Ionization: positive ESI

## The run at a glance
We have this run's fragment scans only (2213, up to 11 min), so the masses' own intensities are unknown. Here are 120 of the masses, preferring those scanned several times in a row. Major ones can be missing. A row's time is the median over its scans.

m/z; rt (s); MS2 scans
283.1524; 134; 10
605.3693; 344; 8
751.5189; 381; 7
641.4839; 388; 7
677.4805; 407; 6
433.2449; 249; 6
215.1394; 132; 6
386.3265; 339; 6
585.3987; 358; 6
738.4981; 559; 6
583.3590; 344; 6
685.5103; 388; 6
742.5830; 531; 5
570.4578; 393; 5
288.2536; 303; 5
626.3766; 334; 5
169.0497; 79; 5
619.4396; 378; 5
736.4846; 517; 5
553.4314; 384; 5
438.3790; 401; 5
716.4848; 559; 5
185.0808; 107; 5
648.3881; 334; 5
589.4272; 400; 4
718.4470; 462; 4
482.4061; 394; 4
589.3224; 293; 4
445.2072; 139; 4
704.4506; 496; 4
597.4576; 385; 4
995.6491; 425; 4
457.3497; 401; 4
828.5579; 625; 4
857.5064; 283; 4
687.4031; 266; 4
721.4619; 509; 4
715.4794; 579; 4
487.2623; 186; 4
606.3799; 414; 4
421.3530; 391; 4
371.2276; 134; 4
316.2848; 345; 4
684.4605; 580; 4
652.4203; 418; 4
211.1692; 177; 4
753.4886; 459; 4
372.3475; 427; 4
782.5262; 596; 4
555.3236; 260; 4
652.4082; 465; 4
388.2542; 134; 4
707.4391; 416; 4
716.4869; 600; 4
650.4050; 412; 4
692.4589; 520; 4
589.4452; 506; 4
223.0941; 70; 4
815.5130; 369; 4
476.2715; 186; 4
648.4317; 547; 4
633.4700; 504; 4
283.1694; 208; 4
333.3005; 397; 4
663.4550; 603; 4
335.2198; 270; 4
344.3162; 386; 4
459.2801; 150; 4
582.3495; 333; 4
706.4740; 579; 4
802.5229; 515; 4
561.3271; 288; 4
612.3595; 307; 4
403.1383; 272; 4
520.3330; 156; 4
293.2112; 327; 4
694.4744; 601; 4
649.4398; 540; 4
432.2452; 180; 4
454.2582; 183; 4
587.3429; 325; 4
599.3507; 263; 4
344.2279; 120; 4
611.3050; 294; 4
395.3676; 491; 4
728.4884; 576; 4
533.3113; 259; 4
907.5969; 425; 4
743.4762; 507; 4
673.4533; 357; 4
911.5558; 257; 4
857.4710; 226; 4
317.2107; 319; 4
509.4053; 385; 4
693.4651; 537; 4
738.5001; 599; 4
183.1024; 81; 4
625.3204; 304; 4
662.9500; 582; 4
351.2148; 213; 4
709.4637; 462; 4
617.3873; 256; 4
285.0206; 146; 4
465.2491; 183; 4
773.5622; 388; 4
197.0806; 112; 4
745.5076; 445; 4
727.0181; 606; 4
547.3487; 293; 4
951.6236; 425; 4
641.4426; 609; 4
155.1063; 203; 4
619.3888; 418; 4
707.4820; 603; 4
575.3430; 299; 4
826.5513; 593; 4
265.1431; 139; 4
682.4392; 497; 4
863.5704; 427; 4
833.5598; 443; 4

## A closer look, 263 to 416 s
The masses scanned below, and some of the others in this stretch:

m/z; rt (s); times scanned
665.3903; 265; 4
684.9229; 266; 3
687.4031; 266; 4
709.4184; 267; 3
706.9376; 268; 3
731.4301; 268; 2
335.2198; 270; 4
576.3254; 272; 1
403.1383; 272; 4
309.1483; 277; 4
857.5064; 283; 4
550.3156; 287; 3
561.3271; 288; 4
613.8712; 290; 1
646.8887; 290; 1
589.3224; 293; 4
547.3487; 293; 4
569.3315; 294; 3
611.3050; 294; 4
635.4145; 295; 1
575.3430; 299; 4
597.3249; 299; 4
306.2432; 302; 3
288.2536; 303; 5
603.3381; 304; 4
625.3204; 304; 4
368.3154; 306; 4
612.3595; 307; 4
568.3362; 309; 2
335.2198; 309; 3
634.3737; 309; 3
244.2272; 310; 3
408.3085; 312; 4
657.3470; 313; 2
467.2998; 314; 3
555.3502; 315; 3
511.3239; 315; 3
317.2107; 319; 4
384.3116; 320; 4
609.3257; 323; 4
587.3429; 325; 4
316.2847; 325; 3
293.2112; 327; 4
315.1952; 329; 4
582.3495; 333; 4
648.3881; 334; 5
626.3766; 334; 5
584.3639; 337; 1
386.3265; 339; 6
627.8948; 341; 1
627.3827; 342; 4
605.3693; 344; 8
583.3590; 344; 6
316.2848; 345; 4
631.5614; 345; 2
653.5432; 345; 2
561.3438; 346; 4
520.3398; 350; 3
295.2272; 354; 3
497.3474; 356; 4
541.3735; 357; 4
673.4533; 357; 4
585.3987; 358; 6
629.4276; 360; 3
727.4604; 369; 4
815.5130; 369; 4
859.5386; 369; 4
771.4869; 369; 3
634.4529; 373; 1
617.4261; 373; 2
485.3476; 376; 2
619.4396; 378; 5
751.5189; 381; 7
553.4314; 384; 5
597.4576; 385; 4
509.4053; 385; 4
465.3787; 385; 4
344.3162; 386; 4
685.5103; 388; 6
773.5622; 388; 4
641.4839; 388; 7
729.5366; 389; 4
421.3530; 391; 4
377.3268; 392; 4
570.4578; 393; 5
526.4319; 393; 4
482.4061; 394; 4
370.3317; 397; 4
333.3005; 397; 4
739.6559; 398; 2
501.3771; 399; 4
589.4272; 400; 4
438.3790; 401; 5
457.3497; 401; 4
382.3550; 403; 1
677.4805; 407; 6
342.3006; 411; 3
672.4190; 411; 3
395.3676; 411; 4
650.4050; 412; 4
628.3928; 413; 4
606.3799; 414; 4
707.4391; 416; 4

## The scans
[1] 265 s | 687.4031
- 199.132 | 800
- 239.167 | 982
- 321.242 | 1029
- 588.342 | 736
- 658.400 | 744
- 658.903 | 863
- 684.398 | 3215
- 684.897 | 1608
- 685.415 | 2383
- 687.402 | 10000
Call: No formula scored well. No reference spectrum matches.

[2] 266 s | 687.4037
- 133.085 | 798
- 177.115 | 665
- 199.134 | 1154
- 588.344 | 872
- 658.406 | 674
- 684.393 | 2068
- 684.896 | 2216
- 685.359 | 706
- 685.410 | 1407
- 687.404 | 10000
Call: No formula scored well. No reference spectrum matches.

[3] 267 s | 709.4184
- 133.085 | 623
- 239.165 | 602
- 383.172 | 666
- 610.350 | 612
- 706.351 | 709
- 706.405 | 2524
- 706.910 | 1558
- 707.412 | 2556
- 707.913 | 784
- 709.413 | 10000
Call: No formula scored well. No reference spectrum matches.

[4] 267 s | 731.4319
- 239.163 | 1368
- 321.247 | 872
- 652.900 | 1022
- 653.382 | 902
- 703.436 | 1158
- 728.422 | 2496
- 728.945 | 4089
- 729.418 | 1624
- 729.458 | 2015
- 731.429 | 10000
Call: Losses from the precursor: CO to 703.436, C6H6 to 653.382. No formula scored well. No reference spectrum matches.

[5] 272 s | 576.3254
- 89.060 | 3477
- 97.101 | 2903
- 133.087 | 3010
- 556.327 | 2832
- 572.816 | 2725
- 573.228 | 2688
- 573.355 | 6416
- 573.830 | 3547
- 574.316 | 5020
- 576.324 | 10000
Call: Fragments with one fitting formula: 97.101 C7H13+, 89.060 C4H9O2+. Often a marker: 89.060 (polyethylene glycol unit); isomers are possible. No formula scored well. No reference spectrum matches.

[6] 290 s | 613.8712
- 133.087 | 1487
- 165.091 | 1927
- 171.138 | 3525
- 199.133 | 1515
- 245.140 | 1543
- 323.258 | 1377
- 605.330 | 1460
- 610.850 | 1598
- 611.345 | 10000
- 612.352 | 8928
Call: Fragments with one fitting formula: 171.138 C10H19O2+. No formula scored well. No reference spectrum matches.

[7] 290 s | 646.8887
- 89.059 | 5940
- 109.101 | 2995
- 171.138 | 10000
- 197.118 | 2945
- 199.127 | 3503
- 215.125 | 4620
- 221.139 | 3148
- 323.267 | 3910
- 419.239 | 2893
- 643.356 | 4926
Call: Fragments with one fitting formula: 171.138 C10H19O2+, 109.101 C8H13+, 89.059 C4H9O2+. Often a marker: 89.059 (polyethylene glycol unit); isomers are possible. No formula scored well. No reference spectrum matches.

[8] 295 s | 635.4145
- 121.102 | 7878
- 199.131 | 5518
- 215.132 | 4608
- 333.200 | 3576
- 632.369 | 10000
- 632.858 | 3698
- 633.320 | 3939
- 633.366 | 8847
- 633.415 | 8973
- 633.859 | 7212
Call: Best ion formula, uncertain: C36H59O9+.

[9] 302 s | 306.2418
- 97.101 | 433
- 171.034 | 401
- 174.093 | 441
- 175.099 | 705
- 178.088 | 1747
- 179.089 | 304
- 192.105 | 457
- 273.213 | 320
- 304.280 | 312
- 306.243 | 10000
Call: Best ion formula, uncertain: C19H32NO2+. A better scan would help confirm this.

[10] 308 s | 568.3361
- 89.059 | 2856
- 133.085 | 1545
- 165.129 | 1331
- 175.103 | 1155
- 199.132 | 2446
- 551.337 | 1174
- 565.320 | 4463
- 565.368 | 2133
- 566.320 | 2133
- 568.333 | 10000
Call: Fragments with one fitting formula: 89.059 C4H9O2+. Often a marker: 89.059 (polyethylene glycol unit); isomers are possible. No formula scored well. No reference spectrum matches.

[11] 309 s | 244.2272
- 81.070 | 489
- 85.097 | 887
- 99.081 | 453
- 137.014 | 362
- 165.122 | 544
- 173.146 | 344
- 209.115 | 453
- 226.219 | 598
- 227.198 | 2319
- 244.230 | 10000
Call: Fragments with one fitting formula: 99.081 C6H11O+. No formula scored well. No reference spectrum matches.

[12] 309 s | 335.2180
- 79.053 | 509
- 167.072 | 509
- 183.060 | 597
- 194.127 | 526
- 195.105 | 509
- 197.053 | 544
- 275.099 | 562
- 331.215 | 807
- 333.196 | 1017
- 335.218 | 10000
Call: Best ion formula, uncertain: C18H32NaO4+. A better scan would help confirm this.

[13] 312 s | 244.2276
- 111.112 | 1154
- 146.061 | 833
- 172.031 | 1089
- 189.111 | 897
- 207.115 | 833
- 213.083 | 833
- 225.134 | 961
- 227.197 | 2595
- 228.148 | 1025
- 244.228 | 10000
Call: Ion formula C14H30NO2+; adduct and structure open. A better scan would help confirm this.

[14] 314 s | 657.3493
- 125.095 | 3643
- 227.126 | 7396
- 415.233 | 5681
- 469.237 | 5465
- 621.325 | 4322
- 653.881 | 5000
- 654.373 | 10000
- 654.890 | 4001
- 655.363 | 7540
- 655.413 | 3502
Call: No formula scored well. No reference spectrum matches.

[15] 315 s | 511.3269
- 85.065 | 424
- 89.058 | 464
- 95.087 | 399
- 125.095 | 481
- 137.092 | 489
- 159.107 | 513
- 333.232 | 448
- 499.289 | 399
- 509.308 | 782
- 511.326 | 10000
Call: Best ion formula, uncertain: C28H47O8+.

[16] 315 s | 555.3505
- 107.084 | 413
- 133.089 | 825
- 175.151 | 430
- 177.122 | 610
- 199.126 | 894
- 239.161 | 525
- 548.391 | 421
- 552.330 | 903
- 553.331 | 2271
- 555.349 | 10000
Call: No formula scored well. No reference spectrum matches.

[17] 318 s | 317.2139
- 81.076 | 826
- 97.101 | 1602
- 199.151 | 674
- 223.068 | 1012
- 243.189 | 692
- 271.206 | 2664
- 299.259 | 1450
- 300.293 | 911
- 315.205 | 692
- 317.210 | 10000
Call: Fragments with one fitting formula: 97.101 C7H13+. No formula scored well. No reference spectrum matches.

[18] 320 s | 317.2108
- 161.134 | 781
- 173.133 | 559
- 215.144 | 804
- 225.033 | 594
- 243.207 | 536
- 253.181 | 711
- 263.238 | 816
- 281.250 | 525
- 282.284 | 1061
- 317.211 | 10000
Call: Best ion formula, uncertain: C20H29O3+.

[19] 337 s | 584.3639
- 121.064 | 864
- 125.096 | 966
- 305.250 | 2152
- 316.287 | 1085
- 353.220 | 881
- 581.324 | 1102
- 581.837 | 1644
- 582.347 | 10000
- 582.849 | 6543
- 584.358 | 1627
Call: No formula scored well. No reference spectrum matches.

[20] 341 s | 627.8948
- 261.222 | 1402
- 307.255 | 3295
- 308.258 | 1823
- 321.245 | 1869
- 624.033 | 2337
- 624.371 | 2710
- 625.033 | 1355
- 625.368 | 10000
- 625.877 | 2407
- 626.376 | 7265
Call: No formula scored well. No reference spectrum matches.

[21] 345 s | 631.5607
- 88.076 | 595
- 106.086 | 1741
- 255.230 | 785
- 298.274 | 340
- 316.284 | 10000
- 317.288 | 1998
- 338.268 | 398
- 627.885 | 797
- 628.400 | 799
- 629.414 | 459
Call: Ion formula C36H75N2O6+; adduct and structure open.
Peak assignments:
  88.076 C4H10NO+
  106.086 C4H12NO2+
  255.230 C16H31O2+
  316.284 C18H38NO3+

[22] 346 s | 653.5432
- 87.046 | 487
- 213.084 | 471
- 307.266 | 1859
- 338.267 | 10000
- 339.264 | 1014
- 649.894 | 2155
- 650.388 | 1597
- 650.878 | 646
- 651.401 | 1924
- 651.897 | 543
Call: Ion formula C36H74N2NaO6+; adduct and structure open. Another ion of the same compound would help confirm this.
Peak assignments:
  213.084 C7H14N2NaO4+
  339.264 C19H35N2O3+

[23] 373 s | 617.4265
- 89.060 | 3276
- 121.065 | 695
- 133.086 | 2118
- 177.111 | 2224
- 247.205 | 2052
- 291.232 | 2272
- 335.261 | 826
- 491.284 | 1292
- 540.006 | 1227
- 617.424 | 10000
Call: [M+H]+ of C33H60O10: Nonoxynol-9, CCCCCCCCCc1ccc(OCCOCCOCCOCCOCCOCCOCCOCCOCCO)cc1, or an isomer much like it.
Peak assignments:
  89.060 C4H9O2+
  121.065 C8H9O+
  133.086 C6H13O3+
  177.111 C8H17O4+
  247.205 C17H27O+
  291.232 C19H31O2+
  491.284 C24H43O10+
  617.424 C33H61O10+ precursor
Chance of each structure for C33H60O10 [M+H]+:
  Nonoxynol-9, CCCCCCCCCc1ccc(OCCOCCOCCOCCOCCOCCOCCOCCOCCO)cc1: 0.48
  CCC(C)CCC(CC)c1ccc(OCCOCCOCCOCCOCCOCCOCCOCCOCCO)cc1: 0.08
  CCC(C)CC(C)(CC)c1ccc(OCCOCCOCCOCCOCCOCCOCCOCCOCCO)cc1: 0.05
  CCCCCCCCCc1ccccc1OCCOCCOCCOCCOCCOCCOCCOCCOCCO: 0.04
  not listed: 0.35

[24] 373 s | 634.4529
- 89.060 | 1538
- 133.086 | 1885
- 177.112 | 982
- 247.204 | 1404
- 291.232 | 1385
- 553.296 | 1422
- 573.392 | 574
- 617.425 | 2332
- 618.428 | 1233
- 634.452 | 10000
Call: Elutes with scan 23, and together they fit one molecule, C33H60O10, as [M+H]+ there and [M+NH4]+ here. [M+NH4]+ of C33H60O10: Nonoxynol-9, CCCCCCCCCc1ccc(OCCOCCOCCOCCOCCOCCOCCOCCOCCO)cc1, or an isomer much like it.
Peak assignments:
  89.060 C4H9O2+
  133.086 C6H13O3+
  177.112 C8H17O4+
  247.204 C17H27O+
  291.232 C19H31O2+
  617.425 C33H61O10+ loss of NH3
  634.452 C33H64NO10+ precursor
Chance of each structure for C33H60O10 [M+NH4]+:
  Nonoxynol-9, CCCCCCCCCc1ccc(OCCOCCOCCOCCOCCOCCOCCOCCOCCO)cc1: 0.28
  CCCCCCC(C)(C)c1ccc(OCCOCCOCCOCCOCCOCCOCCOCCOCCO)cc1: 0.07
  CCC(C)CC(C)(CC)c1ccc(OCCOCCOCCOCCOCCOCCOCCOCCOCCO)cc1: 0.03
  not listed: 0.62

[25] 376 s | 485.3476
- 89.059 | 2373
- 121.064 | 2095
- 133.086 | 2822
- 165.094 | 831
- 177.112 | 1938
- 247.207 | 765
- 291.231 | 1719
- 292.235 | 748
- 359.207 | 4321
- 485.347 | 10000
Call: Likely formula C27H48O7 ([M+H]+, ion C27H49O7+). Likely class: Benzene and substituted derivatives.
Peak assignments:
  121.064 C8H9O+
  291.231 C19H31O2+
  359.207 C18H31O7+
  485.347 C27H49O7+ precursor
Chance of each structure for C27H48O7 [M+H]+:
  CCCCCCC(C)(C)c1ccc(OCCOCCOCCOCCOCCOCCO)cc1: 0.26
  CCCCCCCCCc1ccc(OCCOCCOCCOCCOCCOCCO)cc1: 0.05
  not listed: 0.69

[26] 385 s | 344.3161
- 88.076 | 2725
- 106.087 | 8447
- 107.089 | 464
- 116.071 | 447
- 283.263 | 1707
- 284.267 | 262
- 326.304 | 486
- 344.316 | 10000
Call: Ion formula C20H42NO3+; adduct and structure open. Likely class: Fatty Acyls.
Peak assignments:
  88.076 C4H10NO+
  106.087 C4H12NO2+
  116.071 C5H10NO2+
  283.263 C18H35O2+ loss of C2H7NO
  326.304 C20H40NO2+ loss of H2O
  344.316 C20H42NO3+ precursor

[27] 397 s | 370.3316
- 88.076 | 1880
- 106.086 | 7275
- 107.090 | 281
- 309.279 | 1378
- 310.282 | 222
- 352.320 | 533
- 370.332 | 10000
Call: C22H43NO3, [M+H]+: FA 18:1 amide of diethanolamine or an isomer (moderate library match). Class: N-acyl amide.
Peak assignments:
  88.076 C4H10NO+
  106.086 C4H12NO2+
  309.279 C20H37O2+ loss of C2H7NO
  352.320 C22H42NO2+ loss of H2O
  370.332 C22H44NO3+ precursor

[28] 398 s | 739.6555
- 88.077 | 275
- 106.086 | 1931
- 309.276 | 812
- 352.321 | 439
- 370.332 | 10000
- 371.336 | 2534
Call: Elutes with scan 27, and together they fit one molecule, C22H43NO3, as [M+H]+ there and [2M+H]+ here. Tentatively the lipid FA 18:1 amide of diethanolamine (C22H43NO3, [2M+H]+). Another ion of the same compound would help confirm this.
Peak assignments:
  106.086 C4H12NO2+
  352.321 C22H42NO2+
  370.332 C22H44NO3+

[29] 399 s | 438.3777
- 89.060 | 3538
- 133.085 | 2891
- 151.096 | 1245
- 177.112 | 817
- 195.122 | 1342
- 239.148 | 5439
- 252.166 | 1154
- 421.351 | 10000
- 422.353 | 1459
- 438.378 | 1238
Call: Likely formula C23H48O6 ([M+NH4]+, ion C23H52NO6+). Likely class: Organooxygen compounds.
Peak assignments:
  151.096 C6H15O4+
  195.122 C8H19O5+
  239.148 C10H23O6+
  421.351 C23H49O6+ loss of NH3
  438.378 C23H52NO6+ precursor

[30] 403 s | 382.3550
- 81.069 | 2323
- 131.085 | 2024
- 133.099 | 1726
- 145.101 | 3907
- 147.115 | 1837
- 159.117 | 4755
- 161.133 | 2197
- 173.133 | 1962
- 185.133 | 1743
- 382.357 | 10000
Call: Fragments with one fitting formula: 173.133 C13H17+, 159.117 C12H15+, 145.101 C11H13+, 131.085 C10H11+, 81.069 C6H9+. No formula scored well. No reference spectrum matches.

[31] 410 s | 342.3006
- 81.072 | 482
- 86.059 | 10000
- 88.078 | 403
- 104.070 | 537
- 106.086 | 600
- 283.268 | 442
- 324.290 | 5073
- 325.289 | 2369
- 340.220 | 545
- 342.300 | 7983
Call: Likely formula C20H39NO3 ([M+H]+, ion C20H40NO3+).
Peak assignments:
  86.059 C4H8NO+
  104.070 C4H10NO2+
  106.086 C4H12NO2+
  324.290 C20H38NO2+ loss of H2O
  342.300 C20H40NO3+ precursor

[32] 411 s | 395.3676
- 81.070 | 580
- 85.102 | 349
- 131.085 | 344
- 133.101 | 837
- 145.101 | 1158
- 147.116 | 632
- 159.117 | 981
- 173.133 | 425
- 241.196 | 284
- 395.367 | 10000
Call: Best ion formula, uncertain: C29H47+.
Peak assignments:
  81.070 C6H9+
  85.102 C6H13+
  131.085 C10H11+
  133.101 C10H13+
  145.101 C11H13+
  147.116 C11H15+
  159.117 C12H15+
  173.133 C13H17+
  395.367 C29H47+ precursor
Chance of each structure:
  Ikshusterol, CCC(CCC(C)C1CCC2C3C(O)C=C4CC(O)CCC4(C)C3CCC12C)C(C)C as [M+H-2H2O]+: 0.19
  Stigmast-4-ene-3,6-diol, CCC(CCC(C)C1CCC2C3CC(O)C4=CC(O)CCC4(C)C3CCC12C)C(C)C as [M+H-2H2O]+: 0.04
  CCC(CCC(C)C1CCC2C3C=CC4=CC=CCC4(C)C3CCC12C)C(C)C as [M+H]+: 0.04
  not listed: 0.73

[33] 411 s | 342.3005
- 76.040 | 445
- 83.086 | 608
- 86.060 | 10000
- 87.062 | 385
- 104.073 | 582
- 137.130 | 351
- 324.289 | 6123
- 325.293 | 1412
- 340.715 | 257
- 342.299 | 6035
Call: Best ion formula, uncertain: C20H40NO3+. A better scan would help confirm this.
Peak assignments:
  83.086 C6H11+
  86.060 C4H8NO+
  324.289 C20H38NO2+ loss of H2O
  342.299 C20H40NO3+ precursor

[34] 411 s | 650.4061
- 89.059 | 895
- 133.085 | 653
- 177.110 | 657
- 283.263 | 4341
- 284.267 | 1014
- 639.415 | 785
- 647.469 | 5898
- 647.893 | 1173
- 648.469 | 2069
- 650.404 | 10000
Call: Fragments with one fitting formula: 89.059 C4H9O2+. Often a marker: 89.059 (polyethylene glycol unit); isomers are possible. No formula scored well. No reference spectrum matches.

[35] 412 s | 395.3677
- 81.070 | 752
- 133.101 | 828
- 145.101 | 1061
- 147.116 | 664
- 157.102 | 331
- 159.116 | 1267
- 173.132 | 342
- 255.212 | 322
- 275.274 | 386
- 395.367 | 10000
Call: Best ion formula, uncertain: C29H47+.
Peak assignments:
  81.070 C6H9+
  133.101 C10H13+
  145.101 C11H13+
  147.116 C11H15+
  157.102 C12H13+
  159.116 C12H15+
  173.132 C13H17+
  275.274 C20H35+
  395.367 C29H47+ precursor
Chance of each structure:
  Ikshusterol, CCC(CCC(C)C1CCC2C3C(O)C=C4CC(O)CCC4(C)C3CCC12C)C(C)C as [M+H-2H2O]+: 0.19
  Stigmast-4-ene-3,6-diol, CCC(CCC(C)C1CCC2C3CC(O)C4=CC(O)CCC4(C)C3CCC12C)C(C)C as [M+H-2H2O]+: 0.04
  CCC(CCC(C)C1CCC2C3C=CC4=CC=CCC4(C)C3CCC12C)C(C)C as [M+H]+: 0.04
  not listed: 0.73

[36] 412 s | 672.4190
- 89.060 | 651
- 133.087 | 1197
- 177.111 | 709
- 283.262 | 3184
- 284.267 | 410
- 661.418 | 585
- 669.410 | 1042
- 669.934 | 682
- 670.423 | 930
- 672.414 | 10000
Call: Fragments with one fitting formula: 89.060 C4H9O2+. Often a marker: 89.060 (polyethylene glycol unit); isomers are possible. No formula scored well. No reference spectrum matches.

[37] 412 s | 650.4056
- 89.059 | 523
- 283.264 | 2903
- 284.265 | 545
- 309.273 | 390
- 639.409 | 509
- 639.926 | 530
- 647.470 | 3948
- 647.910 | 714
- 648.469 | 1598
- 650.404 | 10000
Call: Fragments with one fitting formula: 89.059 C4H9O2+. No formula scored well. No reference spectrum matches.

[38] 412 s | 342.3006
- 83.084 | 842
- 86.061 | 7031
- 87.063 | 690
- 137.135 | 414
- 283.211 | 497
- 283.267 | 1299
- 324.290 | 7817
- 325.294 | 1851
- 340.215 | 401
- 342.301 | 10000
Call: Best ion formula, uncertain: C20H40NO3+. A better scan would help confirm this.
Peak assignments:
  83.084 C6H11+
  86.061 C4H8NO+
  324.290 C20H38NO2+ loss of H2O
  342.301 C20H40NO3+ precursor

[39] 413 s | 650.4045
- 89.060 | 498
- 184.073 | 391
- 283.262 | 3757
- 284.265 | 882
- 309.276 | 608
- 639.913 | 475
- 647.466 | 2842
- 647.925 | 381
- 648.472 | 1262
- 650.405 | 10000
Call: Fragments with one fitting formula: 89.060 C4H9O2+. No formula scored well. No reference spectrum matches.

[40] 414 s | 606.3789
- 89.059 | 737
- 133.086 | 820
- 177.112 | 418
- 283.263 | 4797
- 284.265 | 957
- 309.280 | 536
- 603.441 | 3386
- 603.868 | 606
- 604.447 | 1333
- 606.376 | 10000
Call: Fragments with one fitting formula: 133.086 C6H13O3+, 89.059 C4H9O2+. Often a marker: 133.086 (polyethylene glycol unit), 89.059 (polyethylene glycol unit); isomers are possible. No formula scored well. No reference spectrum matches.

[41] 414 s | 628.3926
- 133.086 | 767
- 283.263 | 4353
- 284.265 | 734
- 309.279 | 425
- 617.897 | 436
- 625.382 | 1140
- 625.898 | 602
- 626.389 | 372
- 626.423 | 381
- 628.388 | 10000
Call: Fragments with one fitting formula: 133.086 C6H13O3+. Often a marker: 133.086 (polyethylene glycol unit); isomers are possible. No formula scored well. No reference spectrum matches.

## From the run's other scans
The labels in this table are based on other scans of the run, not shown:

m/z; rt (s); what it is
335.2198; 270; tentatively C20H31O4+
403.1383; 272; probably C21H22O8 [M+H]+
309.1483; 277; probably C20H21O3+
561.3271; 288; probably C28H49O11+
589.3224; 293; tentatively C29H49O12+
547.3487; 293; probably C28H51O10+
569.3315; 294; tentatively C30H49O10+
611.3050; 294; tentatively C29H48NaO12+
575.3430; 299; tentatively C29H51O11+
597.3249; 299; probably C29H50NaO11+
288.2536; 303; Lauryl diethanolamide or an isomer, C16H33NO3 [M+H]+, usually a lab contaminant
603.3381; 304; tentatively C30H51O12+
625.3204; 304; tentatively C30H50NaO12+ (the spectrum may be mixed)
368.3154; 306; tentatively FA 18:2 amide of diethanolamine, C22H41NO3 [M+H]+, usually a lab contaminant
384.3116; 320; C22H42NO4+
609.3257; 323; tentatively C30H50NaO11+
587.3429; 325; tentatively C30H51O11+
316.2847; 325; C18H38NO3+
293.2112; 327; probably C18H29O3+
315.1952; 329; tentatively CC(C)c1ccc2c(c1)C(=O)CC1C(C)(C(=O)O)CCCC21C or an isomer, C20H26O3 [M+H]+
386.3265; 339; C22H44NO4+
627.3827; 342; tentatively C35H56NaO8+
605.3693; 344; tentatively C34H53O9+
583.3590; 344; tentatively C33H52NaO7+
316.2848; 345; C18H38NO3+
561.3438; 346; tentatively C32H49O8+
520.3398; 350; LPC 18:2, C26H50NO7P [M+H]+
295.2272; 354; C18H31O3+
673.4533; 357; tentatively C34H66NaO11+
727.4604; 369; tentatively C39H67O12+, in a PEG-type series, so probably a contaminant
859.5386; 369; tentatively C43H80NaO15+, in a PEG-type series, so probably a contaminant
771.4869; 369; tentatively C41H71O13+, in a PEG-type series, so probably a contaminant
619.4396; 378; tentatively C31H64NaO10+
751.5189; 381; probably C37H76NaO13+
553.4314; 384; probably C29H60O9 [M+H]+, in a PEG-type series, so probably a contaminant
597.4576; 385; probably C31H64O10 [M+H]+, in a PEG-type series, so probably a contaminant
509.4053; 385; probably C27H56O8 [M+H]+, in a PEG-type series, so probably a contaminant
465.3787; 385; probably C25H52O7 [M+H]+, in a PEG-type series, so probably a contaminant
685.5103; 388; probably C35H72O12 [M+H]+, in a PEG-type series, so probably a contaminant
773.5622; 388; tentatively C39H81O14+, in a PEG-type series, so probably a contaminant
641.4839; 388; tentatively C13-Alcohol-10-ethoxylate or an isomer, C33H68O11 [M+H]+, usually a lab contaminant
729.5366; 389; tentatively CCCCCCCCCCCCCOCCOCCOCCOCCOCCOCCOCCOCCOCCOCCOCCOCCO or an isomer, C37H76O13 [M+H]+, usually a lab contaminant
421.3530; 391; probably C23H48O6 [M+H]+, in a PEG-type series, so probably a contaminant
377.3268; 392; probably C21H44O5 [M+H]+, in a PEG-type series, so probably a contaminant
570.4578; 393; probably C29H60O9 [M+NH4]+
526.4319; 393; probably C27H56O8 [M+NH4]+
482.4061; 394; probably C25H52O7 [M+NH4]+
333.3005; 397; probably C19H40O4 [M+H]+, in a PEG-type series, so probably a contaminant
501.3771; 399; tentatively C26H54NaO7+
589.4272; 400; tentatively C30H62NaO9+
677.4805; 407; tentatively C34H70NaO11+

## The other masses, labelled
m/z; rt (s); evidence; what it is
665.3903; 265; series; probably an ethoxylated polymer, one of a series 44.026 Da apart in neutral mass
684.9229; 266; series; probably an ethoxylated polymer, one of a series 44.026 Da apart in neutral mass
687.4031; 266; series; probably an ethoxylated polymer, one of a series 44.026 Da apart in neutral mass
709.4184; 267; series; probably an ethoxylated polymer, one of a series 44.026 Da apart in neutral mass
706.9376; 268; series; probably an ethoxylated polymer, one of a series 44.026 Da apart in neutral mass
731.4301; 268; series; probably an ethoxylated polymer, one of a series 44.026 Da apart in neutral mass
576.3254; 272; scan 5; not assigned
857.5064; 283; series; probably an ethoxylated polymer, one of a series 44.026 Da apart in neutral mass
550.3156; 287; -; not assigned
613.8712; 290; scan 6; not assigned
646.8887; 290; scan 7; not assigned
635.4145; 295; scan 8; tentatively C36H59O9+
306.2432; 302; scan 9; tentatively C19H32NO2+
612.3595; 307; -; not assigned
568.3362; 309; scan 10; not assigned
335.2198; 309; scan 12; tentatively C18H32NaO4+
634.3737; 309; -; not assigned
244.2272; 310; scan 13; probably C14H30NO2+
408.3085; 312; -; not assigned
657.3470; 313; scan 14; not assigned
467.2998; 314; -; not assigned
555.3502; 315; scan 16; not assigned
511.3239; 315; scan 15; tentatively C28H47O8+
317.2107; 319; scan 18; tentatively C20H29O3+
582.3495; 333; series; probably an ethoxylated polymer, one of a series 44.026 Da apart in neutral mass
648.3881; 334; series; probably an ethoxylated polymer, one of a series 44.026 Da apart in neutral mass
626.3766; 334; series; probably an ethoxylated polymer, one of a series 44.026 Da apart in neutral mass
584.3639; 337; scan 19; not assigned
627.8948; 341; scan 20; not assigned
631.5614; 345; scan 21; C36H75N2O6+
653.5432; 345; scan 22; probably C36H74N2NaO6+
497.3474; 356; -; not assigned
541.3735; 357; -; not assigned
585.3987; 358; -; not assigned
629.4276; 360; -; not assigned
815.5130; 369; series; probably an ethoxylated polymer, one of a series 44.026 Da apart in neutral mass
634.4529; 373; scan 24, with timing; probably [M+NH4]+ of the molecule that gives 617.4261 (Nonoxynol-9 or an isomer), usually a lab contaminant
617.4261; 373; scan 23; Nonoxynol-9 or an isomer, C33H60O10 [M+H]+, usually a lab contaminant
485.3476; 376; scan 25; probably C27H48O7 [M+H]+
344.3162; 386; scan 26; C20H42NO3+
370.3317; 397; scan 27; tentatively FA 18:1 amide of diethanolamine or an isomer, C22H43NO3 [M+H]+, usually a lab contaminant
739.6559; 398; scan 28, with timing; probably [2M+H]+ of the molecule that gives 370.3317 (tentatively FA 18:1 amide of diethanolamine or an isomer), usually a lab contaminant
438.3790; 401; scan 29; probably C23H48O6 [M+NH4]+
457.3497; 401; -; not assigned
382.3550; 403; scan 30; not assigned
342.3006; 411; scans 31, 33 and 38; probably C20H39NO3 [M+H]+
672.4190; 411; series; probably an ethoxylated polymer, one of a series 44.026 Da apart in neutral mass
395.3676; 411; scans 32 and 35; tentatively C29H47+
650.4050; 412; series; probably an ethoxylated polymer, one of a series 44.026 Da apart in neutral mass
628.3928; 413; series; probably an ethoxylated polymer, one of a series 44.026 Da apart in neutral mass
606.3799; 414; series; probably an ethoxylated polymer, one of a series 44.026 Da apart in neutral mass
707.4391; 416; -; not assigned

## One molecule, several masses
- At 373 s, 2 masses probably come from one molecule, Nonoxynol-9 or an isomer (C33H60O10), usually a lab contaminant: 617.4261 [M+H]+ and 634.4529 [M+NH4]+.
- At 397 s, 2 masses probably come from one molecule, tentatively FA 18:1 amide of diethanolamine or an isomer (C22H43NO3), usually a lab contaminant: 370.3317 [M+H]+ and 739.6559 [2M+H]+.